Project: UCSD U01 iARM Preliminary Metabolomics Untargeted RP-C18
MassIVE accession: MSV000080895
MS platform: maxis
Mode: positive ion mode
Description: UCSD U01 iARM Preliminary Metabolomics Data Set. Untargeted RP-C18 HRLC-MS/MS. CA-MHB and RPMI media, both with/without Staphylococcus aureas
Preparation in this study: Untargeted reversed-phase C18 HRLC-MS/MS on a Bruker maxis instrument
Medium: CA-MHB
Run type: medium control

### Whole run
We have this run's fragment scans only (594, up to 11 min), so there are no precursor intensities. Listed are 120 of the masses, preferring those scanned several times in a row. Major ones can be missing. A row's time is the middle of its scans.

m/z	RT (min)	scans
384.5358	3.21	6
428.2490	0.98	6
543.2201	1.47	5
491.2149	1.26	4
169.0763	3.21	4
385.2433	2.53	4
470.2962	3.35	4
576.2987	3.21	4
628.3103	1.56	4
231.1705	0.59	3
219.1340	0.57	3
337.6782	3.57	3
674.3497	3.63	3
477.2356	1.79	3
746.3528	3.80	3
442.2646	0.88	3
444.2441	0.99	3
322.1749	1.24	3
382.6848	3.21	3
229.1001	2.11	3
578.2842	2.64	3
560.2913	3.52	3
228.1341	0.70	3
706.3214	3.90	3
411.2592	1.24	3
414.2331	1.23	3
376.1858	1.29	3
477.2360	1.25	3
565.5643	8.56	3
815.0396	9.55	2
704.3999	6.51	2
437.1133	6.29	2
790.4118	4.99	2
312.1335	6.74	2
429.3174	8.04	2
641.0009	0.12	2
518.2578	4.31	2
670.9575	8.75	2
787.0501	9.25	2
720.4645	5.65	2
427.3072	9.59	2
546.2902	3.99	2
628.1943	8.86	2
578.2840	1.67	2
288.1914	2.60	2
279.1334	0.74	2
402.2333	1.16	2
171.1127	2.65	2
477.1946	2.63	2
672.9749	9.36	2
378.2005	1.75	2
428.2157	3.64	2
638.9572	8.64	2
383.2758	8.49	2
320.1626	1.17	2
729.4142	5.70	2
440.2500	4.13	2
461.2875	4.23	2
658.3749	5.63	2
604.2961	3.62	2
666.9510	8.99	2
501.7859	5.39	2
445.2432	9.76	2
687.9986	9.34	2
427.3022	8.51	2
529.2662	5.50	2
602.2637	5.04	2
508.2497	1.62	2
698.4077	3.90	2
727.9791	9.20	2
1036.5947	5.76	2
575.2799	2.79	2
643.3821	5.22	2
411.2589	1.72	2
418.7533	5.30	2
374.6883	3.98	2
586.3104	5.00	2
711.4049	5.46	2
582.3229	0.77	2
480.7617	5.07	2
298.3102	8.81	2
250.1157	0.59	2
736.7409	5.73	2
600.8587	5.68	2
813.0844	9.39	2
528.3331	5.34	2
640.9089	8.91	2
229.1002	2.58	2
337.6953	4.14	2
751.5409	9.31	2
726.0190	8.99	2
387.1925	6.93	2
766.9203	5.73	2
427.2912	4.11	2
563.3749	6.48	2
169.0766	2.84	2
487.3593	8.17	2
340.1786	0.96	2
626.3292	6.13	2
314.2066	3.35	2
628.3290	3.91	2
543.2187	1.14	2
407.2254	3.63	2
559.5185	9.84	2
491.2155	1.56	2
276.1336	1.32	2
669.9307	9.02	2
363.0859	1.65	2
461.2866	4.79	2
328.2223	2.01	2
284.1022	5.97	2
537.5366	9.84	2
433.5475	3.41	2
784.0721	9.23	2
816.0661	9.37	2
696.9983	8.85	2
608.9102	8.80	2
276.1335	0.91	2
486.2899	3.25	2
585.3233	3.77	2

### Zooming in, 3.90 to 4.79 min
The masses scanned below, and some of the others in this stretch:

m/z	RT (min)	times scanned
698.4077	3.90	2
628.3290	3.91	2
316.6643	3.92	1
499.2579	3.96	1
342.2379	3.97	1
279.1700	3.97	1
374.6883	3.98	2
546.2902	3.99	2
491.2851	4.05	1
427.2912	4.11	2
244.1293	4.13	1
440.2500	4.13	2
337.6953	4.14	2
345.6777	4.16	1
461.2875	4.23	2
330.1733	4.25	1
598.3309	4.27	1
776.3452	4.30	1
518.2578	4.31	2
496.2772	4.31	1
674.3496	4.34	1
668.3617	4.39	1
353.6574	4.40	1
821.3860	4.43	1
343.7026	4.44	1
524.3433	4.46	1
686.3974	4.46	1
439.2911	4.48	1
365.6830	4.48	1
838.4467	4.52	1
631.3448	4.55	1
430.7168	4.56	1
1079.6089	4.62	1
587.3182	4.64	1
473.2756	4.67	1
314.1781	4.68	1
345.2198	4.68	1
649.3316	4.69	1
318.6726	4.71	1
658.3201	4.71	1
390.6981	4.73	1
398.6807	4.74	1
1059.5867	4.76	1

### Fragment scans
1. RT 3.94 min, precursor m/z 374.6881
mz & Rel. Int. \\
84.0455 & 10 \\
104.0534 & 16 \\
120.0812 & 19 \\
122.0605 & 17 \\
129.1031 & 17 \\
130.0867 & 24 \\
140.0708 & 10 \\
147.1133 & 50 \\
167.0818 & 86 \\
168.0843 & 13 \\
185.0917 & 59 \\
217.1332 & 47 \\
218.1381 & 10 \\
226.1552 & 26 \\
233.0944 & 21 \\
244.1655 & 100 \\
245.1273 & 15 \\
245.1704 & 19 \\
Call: Low-mass fragments fit 84.0455 C4H6NO+.

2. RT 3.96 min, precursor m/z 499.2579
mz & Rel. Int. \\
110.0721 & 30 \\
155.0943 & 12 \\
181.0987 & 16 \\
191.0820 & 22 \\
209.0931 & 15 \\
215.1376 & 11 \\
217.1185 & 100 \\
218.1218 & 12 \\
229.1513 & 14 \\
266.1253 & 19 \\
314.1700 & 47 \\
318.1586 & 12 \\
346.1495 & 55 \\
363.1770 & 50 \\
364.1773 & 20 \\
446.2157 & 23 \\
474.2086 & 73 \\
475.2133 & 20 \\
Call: No confident match or formula.

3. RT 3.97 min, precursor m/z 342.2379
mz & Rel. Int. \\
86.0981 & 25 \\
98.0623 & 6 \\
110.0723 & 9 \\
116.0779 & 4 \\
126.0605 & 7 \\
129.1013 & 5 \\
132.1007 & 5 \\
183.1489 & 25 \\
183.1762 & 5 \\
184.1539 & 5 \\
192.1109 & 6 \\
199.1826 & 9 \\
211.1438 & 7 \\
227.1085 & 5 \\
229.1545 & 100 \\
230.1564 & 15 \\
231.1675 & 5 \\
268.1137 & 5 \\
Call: Ion C17H32N3O4+, likely [M+H]+ of C17H31N3O4; structure open. Likely class: Carboxylic acids and derivatives.
Fragment ions:
- 86.0981 = C5H12N+
- 110.0723 = C5H8N3+
- 129.1013 = C6H13N2O+
- 132.1007 = C6H14NO2+
- 183.1489 = C10H19N2O+
- 183.1762 = C12H23O+
- 199.1826 = C11H23N2O+
- 211.1438 = C11H19N2O2+
- 229.1545 = C11H21N2O3+
Chance of each structure for C17H31N3O4 [M+H]+:
- diprotin A, CCC(C)C(N)C(=O)N1CCCC1C(=O)NC(C(=O)O)C(C)CC: 0.22
- something else: 0.78

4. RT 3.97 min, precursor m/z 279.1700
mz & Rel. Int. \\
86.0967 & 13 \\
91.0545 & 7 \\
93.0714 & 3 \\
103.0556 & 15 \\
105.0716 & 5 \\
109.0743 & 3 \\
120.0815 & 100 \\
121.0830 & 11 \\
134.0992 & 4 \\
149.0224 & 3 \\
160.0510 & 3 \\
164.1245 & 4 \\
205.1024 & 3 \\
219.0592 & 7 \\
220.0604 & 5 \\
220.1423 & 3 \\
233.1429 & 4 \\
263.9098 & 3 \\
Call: Tentatively 2-[[(2S)-2-amino-3-phenylpropanoyl]amino]hexanoic acid, CCCCC(NC(=O)C(N)Cc1ccccc1)C(=O)O or a related isomer (C15H22N2O3, [M+H]+). Likely class: Carboxylic acids and derivatives.
Fragment ions:
- 86.0967 = C5H12N+
- 91.0545 = C7H7+
- 103.0556 = C8H7+
- 105.0716 = C8H9+
- 120.0815 = C8H10N+

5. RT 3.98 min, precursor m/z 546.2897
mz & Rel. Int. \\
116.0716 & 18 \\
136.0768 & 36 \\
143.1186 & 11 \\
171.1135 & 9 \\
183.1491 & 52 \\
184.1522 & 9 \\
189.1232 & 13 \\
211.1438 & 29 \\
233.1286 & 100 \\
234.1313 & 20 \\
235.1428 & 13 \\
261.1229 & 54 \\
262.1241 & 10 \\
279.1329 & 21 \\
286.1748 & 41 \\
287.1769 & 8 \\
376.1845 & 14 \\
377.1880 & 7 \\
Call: Ion C27H40N5O7+, likely [M+H]+ of C27H39N5O7; structure open. Likely class: Polypeptides.
Fragment ions:
- 116.0716 = C5H10NO2+
- 136.0768 = C8H10NO+
- 143.1186 = C7H15N2O+
- 171.1135 = C8H15N2O2+
- 183.1491 = C10H19N2O+
- 189.1232 = C8H17N2O3+
- 211.1438 = C11H19N2O2+
- 233.1286 = C13H17N2O2+

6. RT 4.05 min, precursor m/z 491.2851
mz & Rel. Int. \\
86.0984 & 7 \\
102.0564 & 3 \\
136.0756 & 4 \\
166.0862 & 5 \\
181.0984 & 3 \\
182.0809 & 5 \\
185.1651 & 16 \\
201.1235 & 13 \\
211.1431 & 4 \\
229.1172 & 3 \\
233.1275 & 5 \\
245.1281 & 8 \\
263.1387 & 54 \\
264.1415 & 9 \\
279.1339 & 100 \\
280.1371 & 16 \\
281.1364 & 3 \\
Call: Ion C25H39N4O6+, likely [M+H]+ of C25H38N4O6; structure open. A better scan would help confirm this.
Fragment ions:
- 86.0984 = C5H12N+
- 166.0862 = C9H12NO2+
- 182.0809 = C9H12NO3+
- 185.1651 = C10H21N2O+
- 201.1235 = C9H17N2O3+
Chance of each structure for C25H38N4O6 [M+H]+:
- CCC(C)C(NC(=O)C(N)C(C)C)C(=O)N1CCCC1C(=O)NC(Cc1ccc(O)cc1)C(=O)O (in silico): 0.04
- CC(C)CC(N)C(=O)NC(C(=O)N1CCCC1C(=O)NC(Cc1ccc(O)cc1)C(=O)O)C(C)C (in silico): 0.03
- CCC(C)C(N)C(=O)NC(C(=O)N1CCCC1C(=O)NC(Cc1ccc(O)cc1)C(=O)O)C(C)C (in silico): 0.03
- something else: 0.90

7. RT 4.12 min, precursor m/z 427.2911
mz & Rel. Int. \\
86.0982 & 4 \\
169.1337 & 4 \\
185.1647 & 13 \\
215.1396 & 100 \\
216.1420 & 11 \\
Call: Ion C21H39N4O5+, likely [M+H]+ of C21H38N4O5; structure open. Likely class: Polypeptides.
Fragment ions:
- 169.1337 = C9H17N2O+
- 185.1647 = C10H21N2O+
- 215.1396 = C10H19N2O3+

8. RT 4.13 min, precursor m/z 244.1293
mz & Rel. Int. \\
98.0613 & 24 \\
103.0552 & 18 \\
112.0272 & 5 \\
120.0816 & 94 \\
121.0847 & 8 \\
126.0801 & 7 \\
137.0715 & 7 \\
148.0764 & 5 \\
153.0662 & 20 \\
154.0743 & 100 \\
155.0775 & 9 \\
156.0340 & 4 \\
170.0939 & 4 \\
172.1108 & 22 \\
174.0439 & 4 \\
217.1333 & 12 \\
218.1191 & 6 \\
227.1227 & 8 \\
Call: Precursor loses C3H9NO2 to 153.0662. Formula candidates: C10H18N3O4+, score 0.39.

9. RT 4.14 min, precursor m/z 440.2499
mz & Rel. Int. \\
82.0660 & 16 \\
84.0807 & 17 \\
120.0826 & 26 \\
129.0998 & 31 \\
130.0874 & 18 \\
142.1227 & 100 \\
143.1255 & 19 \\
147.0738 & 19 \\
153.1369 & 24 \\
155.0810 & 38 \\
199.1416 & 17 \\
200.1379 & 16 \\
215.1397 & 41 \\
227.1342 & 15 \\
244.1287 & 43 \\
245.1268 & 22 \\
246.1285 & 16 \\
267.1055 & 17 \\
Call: Low-mass fragments fit 84.0807 C5H10N+, 82.0660 C5H8N+. Commonly read as 84.0807 (lysine or pipecolate immonium), though other structures fit.

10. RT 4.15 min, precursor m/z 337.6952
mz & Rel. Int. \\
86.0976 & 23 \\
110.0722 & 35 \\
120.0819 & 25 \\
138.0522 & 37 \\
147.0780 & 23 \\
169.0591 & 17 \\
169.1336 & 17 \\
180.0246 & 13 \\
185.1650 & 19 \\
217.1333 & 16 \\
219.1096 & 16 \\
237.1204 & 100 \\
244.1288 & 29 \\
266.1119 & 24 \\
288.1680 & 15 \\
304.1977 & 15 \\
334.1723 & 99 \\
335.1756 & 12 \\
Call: Low-mass fragments fit 86.0976 C5H12N+. Commonly read as 86.0976 (leucine or isoleucine immonium), though other structures fit.

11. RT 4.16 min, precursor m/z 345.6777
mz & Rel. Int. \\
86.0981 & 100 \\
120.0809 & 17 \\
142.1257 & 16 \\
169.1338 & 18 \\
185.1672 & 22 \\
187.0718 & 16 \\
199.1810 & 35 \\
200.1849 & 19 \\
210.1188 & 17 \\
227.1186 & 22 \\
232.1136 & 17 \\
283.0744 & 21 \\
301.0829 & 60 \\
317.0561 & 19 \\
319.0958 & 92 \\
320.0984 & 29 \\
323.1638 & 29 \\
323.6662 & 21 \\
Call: Low-mass fragments fit 86.0981 C5H12N+. Commonly read as 86.0981 (leucine or isoleucine immonium), though other structures fit.

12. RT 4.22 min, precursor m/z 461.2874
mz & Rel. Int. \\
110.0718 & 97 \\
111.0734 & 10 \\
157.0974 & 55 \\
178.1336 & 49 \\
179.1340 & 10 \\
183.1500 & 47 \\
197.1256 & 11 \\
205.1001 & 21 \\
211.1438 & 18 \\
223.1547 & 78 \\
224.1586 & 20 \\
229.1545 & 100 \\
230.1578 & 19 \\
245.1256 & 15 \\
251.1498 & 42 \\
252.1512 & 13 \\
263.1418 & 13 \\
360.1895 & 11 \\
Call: Unassigned.

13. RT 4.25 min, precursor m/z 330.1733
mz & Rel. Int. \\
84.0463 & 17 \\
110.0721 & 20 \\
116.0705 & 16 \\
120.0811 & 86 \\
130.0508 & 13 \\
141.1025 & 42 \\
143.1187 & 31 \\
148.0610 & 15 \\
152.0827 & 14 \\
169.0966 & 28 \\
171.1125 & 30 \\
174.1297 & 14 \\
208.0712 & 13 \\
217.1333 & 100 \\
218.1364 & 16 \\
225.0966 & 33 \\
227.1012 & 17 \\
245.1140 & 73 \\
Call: Low-mass fragments fit 116.0705 C5H10NO2+, 84.0463 C4H6NO+. Commonly read as 84.0463 (glutamate or glutamine fragment), though other structures fit.

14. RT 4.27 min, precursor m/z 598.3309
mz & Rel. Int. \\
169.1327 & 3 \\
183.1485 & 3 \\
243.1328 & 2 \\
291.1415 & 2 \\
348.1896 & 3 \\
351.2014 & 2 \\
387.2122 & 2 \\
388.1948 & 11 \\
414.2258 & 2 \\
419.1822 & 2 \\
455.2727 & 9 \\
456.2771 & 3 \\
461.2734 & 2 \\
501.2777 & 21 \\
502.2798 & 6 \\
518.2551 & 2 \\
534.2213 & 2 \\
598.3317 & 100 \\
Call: Ion C28H45N7NaO6+, likely [M+Na]+ of C28H45N7O6; structure open. Likely class: Polypeptides.
Chance of each structure for C28H45N7O6 [M+Na]+:
- CC(C)CC(NC(=O)C1CCCN1C(=O)C(CC(C)C)NC(=O)C(N)Cc1cnc[nH]1)C(=O)N1CCCC1C(=O)O: 0.08
- CCC(C)C(NC(=O)C1CCCN1C(=O)C(NC(=O)C(N)Cc1cnc[nH]1)C(C)CC)C(=O)N1CCCC1C(=O)O (in silico): 0.03
- something else: 0.89

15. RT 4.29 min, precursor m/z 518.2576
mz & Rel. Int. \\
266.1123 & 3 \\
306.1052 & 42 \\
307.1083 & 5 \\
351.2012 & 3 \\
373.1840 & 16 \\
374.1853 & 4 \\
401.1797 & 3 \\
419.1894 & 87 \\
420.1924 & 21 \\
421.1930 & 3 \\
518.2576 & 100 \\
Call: Ion C23H37N5NaO7+, likely [M+Na]+ of C23H37N5O7; structure open. Likely class: Polypeptides.
Fragment ions:
- 373.1840 = C17H26N4NaO4+
- 518.2576 = C23H37N5NaO7+ precursor
Chance of each structure for C23H37N5O7 [M+Na]+:
- CCC(C)C(NC(=O)C1CCCN1C(=O)CNC(=O)C1CCC(=O)N1)C(=O)NC(C(=O)O)C(C)C (in silico): 0.15
- CC(C)CC(NC(=O)C1CCCN1C(=O)CNC(=O)C1CCC(=O)N1)C(=O)NC(C(=O)O)C(C)C (in silico): 0.07
- something else: 0.78

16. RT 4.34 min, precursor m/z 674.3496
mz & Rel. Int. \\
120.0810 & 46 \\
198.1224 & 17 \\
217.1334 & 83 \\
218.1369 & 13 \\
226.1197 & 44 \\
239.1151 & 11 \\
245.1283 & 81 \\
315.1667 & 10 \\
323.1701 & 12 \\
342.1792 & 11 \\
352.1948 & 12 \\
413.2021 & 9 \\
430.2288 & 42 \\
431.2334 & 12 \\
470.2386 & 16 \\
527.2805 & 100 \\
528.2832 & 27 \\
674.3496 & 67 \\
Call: Likely CC(C)C(NC(=O)C(CO)NC(=O)C(CCC(N)=O)NC(=O)C1CCCN1C(=O)C1CCCN1C(=O)C(N)Cc1ccccc1)C(=O)O or a close isomer (C32H47N7O9, [M+H]+).
Fragment ions:
- 120.0810 = C8H10N+
- 217.1334 = C13H17N2O+
- 226.1197 = C10H16N3O3+
- 245.1283 = C14H17N2O2+
- 674.3496 = C32H48N7O9+ precursor

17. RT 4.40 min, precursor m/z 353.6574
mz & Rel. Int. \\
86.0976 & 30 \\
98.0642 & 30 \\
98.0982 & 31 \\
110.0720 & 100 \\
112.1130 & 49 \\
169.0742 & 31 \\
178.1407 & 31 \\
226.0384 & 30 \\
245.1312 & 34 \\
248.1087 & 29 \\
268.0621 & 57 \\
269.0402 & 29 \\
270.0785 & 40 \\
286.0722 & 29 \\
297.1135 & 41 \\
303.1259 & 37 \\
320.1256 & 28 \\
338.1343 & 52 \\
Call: Low-mass fragments fit 112.1130 C7H14N+, 98.0982 C6H12N+, 86.0976 C5H12N+. Commonly read as 86.0976 (leucine or isoleucine immonium), though other structures fit.

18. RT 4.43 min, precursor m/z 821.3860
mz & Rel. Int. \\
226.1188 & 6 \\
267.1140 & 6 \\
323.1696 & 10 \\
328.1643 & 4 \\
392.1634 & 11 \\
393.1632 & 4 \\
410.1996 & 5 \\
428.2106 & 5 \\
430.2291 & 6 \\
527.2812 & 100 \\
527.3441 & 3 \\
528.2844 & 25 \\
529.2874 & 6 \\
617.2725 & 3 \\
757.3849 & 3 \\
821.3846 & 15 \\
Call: Ion C37H57N8O11S+, likely [M+H]+ of C37H56N8O11S; structure open.
Fragment ions:
- 226.1188 = C10H16N3O3+
- 821.3846 = C37H57N8O11S+ precursor
Chance of each structure for C37H56N8O11S [M+H]+:
- CC(C)C(NC(=O)C(CO)NC(=O)C(CCC(N)=O)NC(=O)C1CCCN1C(=O)C1CCCN1C(=O)C(Cc1ccccc1)NC(=O)C(N)CCS(C)=O)C(=O)O (in silico): 0.14
- something else: 0.86

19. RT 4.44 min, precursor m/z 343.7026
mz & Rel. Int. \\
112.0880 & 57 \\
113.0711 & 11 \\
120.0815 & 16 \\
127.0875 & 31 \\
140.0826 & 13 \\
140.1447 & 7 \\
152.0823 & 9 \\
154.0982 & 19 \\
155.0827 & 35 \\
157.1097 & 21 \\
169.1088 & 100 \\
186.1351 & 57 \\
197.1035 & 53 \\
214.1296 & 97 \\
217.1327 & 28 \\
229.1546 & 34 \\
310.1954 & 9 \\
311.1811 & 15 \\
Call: Low-mass fragments fit 140.1447 C9H18N+.

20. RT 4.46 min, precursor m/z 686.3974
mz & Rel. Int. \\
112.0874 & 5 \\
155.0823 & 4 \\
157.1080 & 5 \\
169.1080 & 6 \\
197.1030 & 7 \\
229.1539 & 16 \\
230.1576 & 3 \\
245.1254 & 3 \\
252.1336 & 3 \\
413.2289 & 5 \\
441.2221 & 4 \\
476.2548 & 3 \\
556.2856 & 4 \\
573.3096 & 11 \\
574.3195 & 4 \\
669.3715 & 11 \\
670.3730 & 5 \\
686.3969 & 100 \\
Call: Tentatively CCC(C)C(NC(=O)C1CCCN1C(=O)C(Cc1ccccc1)NC(=O)C1CCCN1C(=O)CNC(=O)C(N)CCCNC(=N)N)C(=O)O or a related isomer (C33H51N9O7, [M+H]+).
Fragment ions:
- 112.0874 = C5H10N3+
- 155.0823 = C7H11N2O2+
- 157.1080 = C6H13N4O+
- 169.1080 = C7H13N4O+
- 556.2856 = C27H38N7O6+
- 573.3096 = C28H41N6O7+
- 669.3715 = C33H49N8O7+ (NH3 lost)
- 686.3969 = C33H52N9O7+ precursor

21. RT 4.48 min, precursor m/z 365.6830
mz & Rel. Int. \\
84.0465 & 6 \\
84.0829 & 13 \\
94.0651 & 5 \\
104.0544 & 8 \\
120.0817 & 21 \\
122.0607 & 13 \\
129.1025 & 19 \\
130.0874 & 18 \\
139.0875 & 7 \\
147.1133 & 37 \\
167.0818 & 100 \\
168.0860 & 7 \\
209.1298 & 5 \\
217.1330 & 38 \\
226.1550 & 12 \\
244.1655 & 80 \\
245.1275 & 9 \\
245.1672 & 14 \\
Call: Low-mass fragments fit 120.0817 C8H10N+, 84.0829 C5H10N+, 84.0465 C4H6NO+. Commonly read as 120.0817 (phenylalanine immonium), though other structures fit.

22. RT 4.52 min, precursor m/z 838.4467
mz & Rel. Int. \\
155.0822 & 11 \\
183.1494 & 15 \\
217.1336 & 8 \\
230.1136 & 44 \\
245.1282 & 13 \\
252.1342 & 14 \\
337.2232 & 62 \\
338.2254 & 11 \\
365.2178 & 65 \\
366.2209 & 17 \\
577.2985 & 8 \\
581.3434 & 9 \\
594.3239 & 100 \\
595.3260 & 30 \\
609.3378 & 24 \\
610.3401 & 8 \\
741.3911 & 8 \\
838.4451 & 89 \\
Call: Tentatively CCC(C)C(NC(=O)C1CCCN1C(=O)CNC(=O)C1CCCN1C(=O)C(Cc1ccccc1)NC(=O)C1CCCN1)C(=O)N1CCCC1C(=O)NC(CC(N)=O)C(=O)O or a related isomer (C41H59N9O10, [M+H]+).
Fragment ions:
- 155.0822 = C7H11N2O2+
- 183.1494 = C10H19N2O+
- 217.1336 = C13H17N2O+
- 838.4451 = C41H60N9O10+ precursor

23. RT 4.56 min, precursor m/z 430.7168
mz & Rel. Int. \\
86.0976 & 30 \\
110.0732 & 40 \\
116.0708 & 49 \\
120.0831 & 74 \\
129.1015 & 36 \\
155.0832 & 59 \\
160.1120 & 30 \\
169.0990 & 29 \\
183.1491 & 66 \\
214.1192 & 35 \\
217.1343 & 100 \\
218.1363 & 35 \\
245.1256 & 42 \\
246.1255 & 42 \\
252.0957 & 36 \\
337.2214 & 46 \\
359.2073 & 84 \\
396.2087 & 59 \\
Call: Low-mass fragments fit 116.0708 C5H10NO2+, 86.0976 C5H12N+. Commonly read as 86.0976 (leucine or isoleucine immonium), though other structures fit.

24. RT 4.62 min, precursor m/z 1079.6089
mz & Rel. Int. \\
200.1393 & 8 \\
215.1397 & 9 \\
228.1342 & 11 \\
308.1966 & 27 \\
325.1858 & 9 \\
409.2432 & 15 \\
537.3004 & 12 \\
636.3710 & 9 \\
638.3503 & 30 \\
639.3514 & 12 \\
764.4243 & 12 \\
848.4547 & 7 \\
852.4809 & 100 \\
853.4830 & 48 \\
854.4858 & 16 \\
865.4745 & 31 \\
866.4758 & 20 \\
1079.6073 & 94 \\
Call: Tentatively CCC(C)C(NC(=O)C(N)CC(N)=O)C(=O)N1CCCC1C(=O)N1CCCC1C(=O)NC(CC(C)C)C(=O)NC(C(=O)NC(CCC(N)=O)C(=O)NC(C(=O)N1CCCC1C(=O)NC(C(=O)O)C(C)C)C(C)O)C(C)O or a related isomer (C49H82N12O15, [M+H]+). Likely class: Polypeptides.
Fragment ions:
- 215.1397 = C10H19N2O3+
- 1079.6073 = C49H83N12O15+ precursor
Chance of each structure for C49H82N12O15 [M+H]+:
- CCC(C)C(NC(=O)C(N)CC(N)=O)C(=O)N1CCCC1C(=O)N1CCCC1C(=O)NC(CC(C)C)C(=O)NC(C(=O)NC(CCC(N)=O)C(=O)NC(C(=O)N1CCCC1C(=O)NC(C(=O)O)C(C)C)C(C)O)C(C)O: 0.34
- CC(C)CC(NC(=O)C1CCCN1C(=O)C1CCCN1C(=O)C(CC(C)C)NC(=O)C(N)CC(N)=O)C(=O)NC(C(=O)NC(CCC(N)=O)C(=O)NC(C(=O)N1CCCC1C(=O)NC(C(=O)O)C(C)C)C(C)O)C(C)O (in silico): 0.03
- something else: 0.63

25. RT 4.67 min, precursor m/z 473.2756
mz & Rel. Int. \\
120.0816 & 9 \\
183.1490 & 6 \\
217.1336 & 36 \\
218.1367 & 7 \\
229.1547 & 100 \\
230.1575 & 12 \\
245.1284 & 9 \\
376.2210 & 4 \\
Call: Ion C25H37N4O5+, likely [M+H]+ of C25H36N4O5; structure open. Likely class: Polypeptides.
Fragment ions:
- 120.0816 = C8H10N+
- 183.1490 = C10H19N2O+
- 217.1336 = C13H17N2O+
- 229.1547 = C11H21N2O3+
- 245.1284 = C14H17N2O2+
- 376.2210 = C20H30N3O4+ (C5H7NO lost)
Chance of each structure for C25H36N4O5 [M+H]+:
- CCC(C)C(NC(=O)C1CCCN1C(=O)C(Cc1ccccc1)NC(=O)C1CCCN1)C(=O)O (in silico): 0.19
- CC(C)CC(NC(=O)C1CCCN1C(=O)C(Cc1ccccc1)NC(=O)C1CCCN1)C(=O)O (in silico): 0.03
- something else: 0.78

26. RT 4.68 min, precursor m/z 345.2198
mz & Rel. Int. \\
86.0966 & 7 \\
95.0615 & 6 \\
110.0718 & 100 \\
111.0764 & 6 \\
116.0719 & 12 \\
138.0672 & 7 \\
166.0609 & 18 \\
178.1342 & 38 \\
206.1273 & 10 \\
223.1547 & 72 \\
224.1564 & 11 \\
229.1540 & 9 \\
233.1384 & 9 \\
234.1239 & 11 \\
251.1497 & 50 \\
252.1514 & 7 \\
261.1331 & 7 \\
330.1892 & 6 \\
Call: Likely magnesium adduct ion: MgC13H34N2O5Na+.

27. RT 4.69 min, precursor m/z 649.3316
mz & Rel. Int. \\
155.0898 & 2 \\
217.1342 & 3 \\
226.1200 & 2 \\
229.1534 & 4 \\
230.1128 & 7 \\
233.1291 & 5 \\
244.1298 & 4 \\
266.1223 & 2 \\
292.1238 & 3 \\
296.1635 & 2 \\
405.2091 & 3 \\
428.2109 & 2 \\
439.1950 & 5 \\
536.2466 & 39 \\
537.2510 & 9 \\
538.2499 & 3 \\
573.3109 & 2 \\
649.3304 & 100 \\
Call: Tentatively Isoleucine, L-prolyl-phenylalanyl-prolylglycyl-prolyl-, CCC(C)C(NC(=O)C1CCCN1C(=O)CNC(=O)C1CCCN1C(=O)C(Cc1ccccc1)NC(=O)C1CCCN1)C(=O)O or a related isomer (C32H46N6O7, [M+Na]+). Another ion of the same compound would help confirm this.

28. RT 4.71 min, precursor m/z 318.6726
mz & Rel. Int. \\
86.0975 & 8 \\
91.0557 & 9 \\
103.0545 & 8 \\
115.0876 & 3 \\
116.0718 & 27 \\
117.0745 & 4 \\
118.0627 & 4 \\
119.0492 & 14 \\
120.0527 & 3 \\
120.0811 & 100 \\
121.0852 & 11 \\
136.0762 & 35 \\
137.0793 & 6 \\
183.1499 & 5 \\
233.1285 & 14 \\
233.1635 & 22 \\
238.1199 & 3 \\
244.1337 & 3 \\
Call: Low-mass fragments fit 116.0718 C5H10NO2+, 86.0975 C5H12N+.

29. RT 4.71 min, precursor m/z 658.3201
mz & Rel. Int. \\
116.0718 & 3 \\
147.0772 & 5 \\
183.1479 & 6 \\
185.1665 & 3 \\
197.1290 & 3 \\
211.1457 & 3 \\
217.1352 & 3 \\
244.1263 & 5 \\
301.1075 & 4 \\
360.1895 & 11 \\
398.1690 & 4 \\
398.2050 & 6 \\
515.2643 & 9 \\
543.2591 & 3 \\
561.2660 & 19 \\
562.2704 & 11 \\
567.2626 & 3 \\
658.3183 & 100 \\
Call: Tentative composition C34H45N5NaO7+.
Fragment ions:
- 116.0718 = C5H10NO2+
- 185.1665 = C10H21N2O+
- 217.1352 = C13H17N2O+
- 658.3183 = C34H45N5NaO7+ precursor

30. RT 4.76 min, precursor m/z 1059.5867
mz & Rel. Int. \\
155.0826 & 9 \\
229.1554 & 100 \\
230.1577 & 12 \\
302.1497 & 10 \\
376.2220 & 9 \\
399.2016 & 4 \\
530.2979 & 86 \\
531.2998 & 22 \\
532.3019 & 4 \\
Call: The ion is C54H79N10O12+.

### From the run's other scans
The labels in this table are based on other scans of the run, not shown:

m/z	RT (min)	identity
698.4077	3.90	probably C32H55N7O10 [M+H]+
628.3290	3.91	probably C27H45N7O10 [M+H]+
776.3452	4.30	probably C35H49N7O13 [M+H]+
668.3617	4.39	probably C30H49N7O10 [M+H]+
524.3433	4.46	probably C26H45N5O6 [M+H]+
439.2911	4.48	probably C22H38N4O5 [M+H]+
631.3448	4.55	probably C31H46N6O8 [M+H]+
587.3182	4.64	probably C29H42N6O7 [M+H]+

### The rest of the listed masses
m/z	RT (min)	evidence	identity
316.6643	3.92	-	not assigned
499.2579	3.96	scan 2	not assigned
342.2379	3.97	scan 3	probably C17H31N3O4 [M+H]+
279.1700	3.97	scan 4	tentatively 2-[[(2S)-2-amino-3-phenylpropanoyl]amino]hexanoic acid or an isomer, C15H22N2O3 [M+H]+
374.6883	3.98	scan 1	not assigned
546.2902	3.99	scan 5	probably C27H39N5O7 [M+H]+
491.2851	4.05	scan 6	probably C25H38N4O6 [M+H]+
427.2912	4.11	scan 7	probably C21H38N4O5 [M+H]+
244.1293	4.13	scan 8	not assigned
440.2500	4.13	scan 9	not assigned
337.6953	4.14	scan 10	not assigned
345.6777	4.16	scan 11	not assigned
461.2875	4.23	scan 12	not assigned
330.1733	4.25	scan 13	not assigned
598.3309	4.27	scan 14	probably C28H45N7O6 [M+Na]+
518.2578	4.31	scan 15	probably C23H37N5O7 [M+Na]+
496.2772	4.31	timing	probably [M+H]+ of the molecule that gives 518.2578 (C23H37N5O7)
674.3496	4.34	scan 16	likely CC(C)C(NC(=O)C(CO)NC(=O)C(CCC(N)=O)NC(=O)C1CCCN1C(=O)C1CCCN1C(=O)C(N)Cc1ccccc1)C(=O)O or an isomer, C32H47N7O9 [M+H]+
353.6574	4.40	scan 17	not assigned
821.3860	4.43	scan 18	probably C37H56N8O11S [M+H]+
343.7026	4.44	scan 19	not assigned
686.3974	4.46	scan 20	tentatively CCC(C)C(NC(=O)C1CCCN1C(=O)C(Cc1ccccc1)NC(=O)C1CCCN1C(=O)CNC(=O)C(N)CCCNC(=N)N)C(=O)O or an isomer, C33H51N9O7 [M+H]+
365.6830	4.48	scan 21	not assigned
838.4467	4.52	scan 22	tentatively CCC(C)C(NC(=O)C1CCCN1C(=O)CNC(=O)C1CCCN1C(=O)C(Cc1ccccc1)NC(=O)C1CCCN1)C(=O)N1CCCC1C(=O)NC(CC(N)=O)C(=O)O or an isomer, C41H59N9O10 [M+H]+
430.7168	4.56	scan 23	not assigned
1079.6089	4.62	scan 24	tentatively CCC(C)C(NC(=O)C(N)CC(N)=O)C(=O)N1CCCC1C(=O)N1CCCC1C(=O)NC(CC(C)C)C(=O)NC(C(=O)NC(CCC(N)=O)C(=O)NC(C(=O)N1CCCC1C(=O)NC(C(=O)O)C(C)C)C(C)O)C(C)O or an isomer, C49H82N12O15 [M+H]+
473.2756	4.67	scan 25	probably C25H36N4O5 [M+H]+
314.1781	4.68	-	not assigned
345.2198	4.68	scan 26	probably a magnesium adduct ion
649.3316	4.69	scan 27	tentatively Isoleucine, L-prolyl-phenylalanyl-prolylglycyl-prolyl- or an isomer, C32H46N6O7 [M+Na]+
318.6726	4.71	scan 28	not assigned
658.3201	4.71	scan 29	tentatively C34H45N5NaO7+
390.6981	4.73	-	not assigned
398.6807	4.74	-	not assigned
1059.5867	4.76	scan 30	probably C54H79N10O12+

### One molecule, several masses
- At 4.31 min, 2 masses probably come from one molecule, C23H37N5O7: 518.2578 [M+Na]+ and 496.2772 [M+H]+.